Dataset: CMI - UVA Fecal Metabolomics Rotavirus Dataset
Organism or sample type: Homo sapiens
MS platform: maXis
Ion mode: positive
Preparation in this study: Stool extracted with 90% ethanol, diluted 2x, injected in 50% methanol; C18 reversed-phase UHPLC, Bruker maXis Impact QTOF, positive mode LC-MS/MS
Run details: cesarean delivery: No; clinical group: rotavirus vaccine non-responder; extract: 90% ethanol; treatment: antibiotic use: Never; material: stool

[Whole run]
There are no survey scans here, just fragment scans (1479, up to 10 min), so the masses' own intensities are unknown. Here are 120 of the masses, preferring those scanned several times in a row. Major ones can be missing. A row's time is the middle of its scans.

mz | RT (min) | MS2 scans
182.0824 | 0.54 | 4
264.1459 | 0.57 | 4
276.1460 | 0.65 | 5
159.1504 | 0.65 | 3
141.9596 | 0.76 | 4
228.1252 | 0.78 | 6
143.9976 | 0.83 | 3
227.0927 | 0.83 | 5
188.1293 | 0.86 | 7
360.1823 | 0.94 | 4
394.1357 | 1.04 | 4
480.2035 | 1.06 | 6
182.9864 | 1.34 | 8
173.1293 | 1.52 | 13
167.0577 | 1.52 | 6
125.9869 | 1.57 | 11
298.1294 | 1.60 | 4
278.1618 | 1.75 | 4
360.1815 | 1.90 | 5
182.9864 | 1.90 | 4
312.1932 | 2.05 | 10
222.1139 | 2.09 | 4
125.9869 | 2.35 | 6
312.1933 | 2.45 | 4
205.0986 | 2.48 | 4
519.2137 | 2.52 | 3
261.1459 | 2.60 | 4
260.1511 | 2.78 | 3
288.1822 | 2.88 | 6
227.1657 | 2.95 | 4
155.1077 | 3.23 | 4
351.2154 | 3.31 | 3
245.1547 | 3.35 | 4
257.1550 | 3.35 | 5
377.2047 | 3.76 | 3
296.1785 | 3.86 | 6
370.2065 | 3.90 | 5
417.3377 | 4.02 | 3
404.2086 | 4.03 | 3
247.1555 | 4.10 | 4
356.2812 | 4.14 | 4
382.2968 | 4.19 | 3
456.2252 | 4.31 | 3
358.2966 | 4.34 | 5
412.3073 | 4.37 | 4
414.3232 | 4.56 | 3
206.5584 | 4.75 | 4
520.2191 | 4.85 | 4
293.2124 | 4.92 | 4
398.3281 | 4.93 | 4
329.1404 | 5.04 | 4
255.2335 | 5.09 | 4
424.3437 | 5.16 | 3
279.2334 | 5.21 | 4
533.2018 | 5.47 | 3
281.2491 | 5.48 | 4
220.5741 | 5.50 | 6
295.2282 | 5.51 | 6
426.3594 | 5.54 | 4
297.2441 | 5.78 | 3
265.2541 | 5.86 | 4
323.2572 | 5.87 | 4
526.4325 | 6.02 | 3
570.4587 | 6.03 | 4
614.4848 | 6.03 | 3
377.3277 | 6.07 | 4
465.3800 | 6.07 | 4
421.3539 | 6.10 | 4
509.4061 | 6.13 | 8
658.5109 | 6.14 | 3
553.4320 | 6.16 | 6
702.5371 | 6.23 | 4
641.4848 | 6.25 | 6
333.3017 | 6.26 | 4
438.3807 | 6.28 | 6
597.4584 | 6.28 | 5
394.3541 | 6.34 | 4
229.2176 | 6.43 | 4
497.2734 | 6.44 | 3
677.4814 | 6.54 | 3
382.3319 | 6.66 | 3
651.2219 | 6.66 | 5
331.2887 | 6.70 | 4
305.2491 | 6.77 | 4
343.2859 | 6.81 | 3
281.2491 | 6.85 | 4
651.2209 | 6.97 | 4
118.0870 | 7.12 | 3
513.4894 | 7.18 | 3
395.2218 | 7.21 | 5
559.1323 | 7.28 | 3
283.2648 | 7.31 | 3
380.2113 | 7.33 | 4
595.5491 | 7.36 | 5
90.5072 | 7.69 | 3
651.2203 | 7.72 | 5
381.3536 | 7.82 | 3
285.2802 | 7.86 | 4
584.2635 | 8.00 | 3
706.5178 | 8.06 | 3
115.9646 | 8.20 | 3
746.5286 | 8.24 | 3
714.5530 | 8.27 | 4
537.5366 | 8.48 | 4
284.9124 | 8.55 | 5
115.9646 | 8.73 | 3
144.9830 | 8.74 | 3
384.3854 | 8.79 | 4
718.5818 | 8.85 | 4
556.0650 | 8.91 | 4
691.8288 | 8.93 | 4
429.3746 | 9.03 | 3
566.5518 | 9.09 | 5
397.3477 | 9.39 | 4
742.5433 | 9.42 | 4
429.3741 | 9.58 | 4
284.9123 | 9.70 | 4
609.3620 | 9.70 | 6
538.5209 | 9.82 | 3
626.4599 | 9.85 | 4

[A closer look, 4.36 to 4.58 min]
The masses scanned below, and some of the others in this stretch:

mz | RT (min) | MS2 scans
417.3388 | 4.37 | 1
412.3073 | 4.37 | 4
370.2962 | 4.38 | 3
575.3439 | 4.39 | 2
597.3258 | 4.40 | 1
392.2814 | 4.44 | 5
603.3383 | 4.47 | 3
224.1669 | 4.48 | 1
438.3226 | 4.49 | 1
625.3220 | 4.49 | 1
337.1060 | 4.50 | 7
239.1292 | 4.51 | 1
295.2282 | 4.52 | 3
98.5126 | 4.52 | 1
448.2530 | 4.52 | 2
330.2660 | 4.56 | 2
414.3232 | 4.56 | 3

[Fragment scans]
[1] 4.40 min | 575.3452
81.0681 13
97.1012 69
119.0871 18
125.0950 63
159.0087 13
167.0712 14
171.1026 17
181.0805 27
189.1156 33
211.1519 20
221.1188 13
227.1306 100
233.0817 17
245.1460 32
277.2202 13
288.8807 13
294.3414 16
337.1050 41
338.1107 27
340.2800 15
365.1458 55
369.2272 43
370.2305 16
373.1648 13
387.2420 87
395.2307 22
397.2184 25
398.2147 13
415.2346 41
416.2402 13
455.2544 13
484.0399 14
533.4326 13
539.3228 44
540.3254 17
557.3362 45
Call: Ion formula probably C29H51O11+. This scan alone may not settle the call.

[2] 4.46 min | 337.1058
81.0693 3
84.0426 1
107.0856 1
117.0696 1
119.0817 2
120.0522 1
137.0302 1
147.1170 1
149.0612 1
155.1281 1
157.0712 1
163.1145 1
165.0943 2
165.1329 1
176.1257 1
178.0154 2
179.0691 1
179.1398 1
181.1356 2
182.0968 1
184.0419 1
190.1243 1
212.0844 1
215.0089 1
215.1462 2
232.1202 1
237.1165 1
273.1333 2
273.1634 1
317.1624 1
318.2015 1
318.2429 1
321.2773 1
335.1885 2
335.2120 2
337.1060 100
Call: Ion formula C18H18NaO5+; adduct and structure open. Another ion of the same compound would help confirm this.

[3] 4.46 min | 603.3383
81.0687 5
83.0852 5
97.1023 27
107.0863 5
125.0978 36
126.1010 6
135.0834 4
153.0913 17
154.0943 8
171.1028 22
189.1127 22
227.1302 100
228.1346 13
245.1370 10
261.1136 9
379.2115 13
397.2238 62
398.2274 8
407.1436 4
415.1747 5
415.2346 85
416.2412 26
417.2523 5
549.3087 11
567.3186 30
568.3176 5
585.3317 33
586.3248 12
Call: Ion formula probably C30H51O12+.
Peak assignments: 585.3317 C30H49O11+ (loss of H2O); 567.3186 C30H47O10+ (loss of 2 H2O); 549.3087 C30H45O9+ (loss of 3 H2O); 417.2523 C21H37O8+; 416.2412 C21H36O8+•; 415.2346 C21H35O8+; 397.2238 C21H33O7+; 379.2115 C21H31O6+; 261.1136 C15H17O4+; 227.1302 C12H19O4+; 189.1127 C9H17O4+; 171.1028 C9H15O3+; 153.0913 C9H13O2+; 107.0863 C8H11+; 97.1023 C7H13+; 83.0852 C6H11+

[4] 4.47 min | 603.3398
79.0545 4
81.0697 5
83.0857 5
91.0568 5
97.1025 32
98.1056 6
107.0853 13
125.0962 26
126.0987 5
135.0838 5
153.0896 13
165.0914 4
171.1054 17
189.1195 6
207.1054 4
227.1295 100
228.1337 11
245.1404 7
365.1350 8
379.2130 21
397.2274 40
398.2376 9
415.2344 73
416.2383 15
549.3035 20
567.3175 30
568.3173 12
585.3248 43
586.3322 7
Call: Ion formula probably C30H51O12+. Another ion of the same compound would help confirm this. (p = 0.76).
Peak assignments: 567.3175 C30H47O10+ (loss of 2 H2O); 415.2344 C21H35O8+; 379.2130 C21H31O6+; 245.1404 C12H21O5+; 227.1295 C12H19O4+; 165.0914 C10H13O2+; 125.0962 C8H13O+; 107.0853 C8H11+; 97.1025 C7H13+; 83.0857 C6H11+; 81.0697 C6H9+; 79.0545 C6H7+

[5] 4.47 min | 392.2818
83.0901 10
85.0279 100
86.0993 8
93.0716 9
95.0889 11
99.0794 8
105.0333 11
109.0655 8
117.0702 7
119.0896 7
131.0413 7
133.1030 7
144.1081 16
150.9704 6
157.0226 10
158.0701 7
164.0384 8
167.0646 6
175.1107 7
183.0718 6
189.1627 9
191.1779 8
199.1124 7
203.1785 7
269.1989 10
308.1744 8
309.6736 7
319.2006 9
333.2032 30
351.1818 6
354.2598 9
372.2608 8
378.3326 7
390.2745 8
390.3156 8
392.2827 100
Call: Ion formula probably C23H38NO4+.

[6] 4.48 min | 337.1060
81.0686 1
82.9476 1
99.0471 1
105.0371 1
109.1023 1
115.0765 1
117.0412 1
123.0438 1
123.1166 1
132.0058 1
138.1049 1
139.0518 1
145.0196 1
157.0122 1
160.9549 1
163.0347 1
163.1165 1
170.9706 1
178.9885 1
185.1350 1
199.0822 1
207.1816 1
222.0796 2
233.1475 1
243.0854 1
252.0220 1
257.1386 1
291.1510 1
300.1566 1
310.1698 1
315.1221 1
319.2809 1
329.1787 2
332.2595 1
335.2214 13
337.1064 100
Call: Ion formula probably C18H18NaO5+. Another ion of the same compound would help confirm this.

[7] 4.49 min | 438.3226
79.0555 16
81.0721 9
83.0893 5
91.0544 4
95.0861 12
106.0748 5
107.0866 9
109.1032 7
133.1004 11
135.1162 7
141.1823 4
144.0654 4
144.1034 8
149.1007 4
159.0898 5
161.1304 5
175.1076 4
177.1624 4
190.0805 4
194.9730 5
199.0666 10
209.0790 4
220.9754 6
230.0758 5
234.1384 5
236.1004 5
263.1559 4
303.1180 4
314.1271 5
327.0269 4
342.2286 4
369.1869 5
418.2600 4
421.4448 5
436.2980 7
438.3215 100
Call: Ion formula probably C25H44NO5+.

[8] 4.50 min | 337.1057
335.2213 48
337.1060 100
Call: Ion formula probably C18H18NaO5+. Another ion of the same compound would help confirm this.

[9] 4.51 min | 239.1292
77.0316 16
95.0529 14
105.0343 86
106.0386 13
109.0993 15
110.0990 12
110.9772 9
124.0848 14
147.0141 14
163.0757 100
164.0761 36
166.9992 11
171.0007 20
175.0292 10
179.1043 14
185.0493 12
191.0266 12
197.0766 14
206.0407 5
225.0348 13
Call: Ion formula probably C13H19O4+. Much of the strong signal is not assigned to this ion.

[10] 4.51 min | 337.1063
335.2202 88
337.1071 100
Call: Ion formula probably C18H18NaO5+. Another ion of the same compound would help confirm this.

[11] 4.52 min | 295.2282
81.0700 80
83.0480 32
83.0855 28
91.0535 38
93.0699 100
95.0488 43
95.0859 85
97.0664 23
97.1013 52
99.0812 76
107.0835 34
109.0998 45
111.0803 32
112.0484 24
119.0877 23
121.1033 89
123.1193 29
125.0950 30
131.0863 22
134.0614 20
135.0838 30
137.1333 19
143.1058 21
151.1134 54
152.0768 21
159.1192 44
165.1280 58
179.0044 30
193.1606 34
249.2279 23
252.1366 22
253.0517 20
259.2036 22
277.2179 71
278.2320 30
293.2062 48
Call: Ion formula C18H31O3+; adduct and structure open.

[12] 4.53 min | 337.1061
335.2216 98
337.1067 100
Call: Ion formula C18H18NaO5+; adduct and structure open. Another ion of the same compound would help confirm this.

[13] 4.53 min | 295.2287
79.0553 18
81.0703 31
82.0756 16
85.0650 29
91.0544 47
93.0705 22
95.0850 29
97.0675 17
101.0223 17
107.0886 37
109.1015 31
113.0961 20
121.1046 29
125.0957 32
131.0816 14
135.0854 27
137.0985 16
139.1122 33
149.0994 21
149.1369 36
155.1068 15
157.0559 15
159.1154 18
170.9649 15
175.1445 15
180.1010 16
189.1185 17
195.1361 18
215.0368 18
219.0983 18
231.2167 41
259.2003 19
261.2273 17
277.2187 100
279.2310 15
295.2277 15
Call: Ion formula C18H31O3+; adduct and structure open.

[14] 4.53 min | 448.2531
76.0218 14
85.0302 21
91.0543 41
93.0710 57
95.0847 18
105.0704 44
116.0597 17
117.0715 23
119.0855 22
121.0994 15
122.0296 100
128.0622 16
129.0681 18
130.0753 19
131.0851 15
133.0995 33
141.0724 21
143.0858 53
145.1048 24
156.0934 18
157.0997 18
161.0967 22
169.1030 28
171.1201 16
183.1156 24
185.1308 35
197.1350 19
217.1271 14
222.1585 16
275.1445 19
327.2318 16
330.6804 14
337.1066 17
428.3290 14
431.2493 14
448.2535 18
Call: Ion formula probably C25H38NO4S+. This scan alone may not settle the call.

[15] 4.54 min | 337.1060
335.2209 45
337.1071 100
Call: Ion formula C18H18NaO5+; adduct and structure open. Another ion of the same compound would help confirm this.

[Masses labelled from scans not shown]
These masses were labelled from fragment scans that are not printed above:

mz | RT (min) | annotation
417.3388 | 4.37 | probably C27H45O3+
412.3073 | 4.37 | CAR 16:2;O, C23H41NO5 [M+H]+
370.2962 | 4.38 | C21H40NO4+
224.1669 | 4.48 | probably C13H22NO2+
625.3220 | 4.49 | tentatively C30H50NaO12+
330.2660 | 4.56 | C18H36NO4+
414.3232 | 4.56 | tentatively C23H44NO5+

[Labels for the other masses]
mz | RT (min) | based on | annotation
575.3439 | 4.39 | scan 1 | tentatively C29H51O11+
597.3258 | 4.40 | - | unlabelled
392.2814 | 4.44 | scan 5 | tentatively C23H38NO4+
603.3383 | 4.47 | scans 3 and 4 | tentatively C30H51O12+
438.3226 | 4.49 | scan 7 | tentatively C25H44NO5+
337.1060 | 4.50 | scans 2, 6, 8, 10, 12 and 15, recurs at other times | probably C18H18NaO5+ (perhaps background, or a peak's tail)
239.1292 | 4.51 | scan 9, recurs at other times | tentatively C13H19O4+ (the spectrum may be mixed) (perhaps background, or a peak's tail)
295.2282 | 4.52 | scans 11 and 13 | probably C18H31O3+
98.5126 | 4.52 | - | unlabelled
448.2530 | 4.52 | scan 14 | tentatively C25H38NO4S+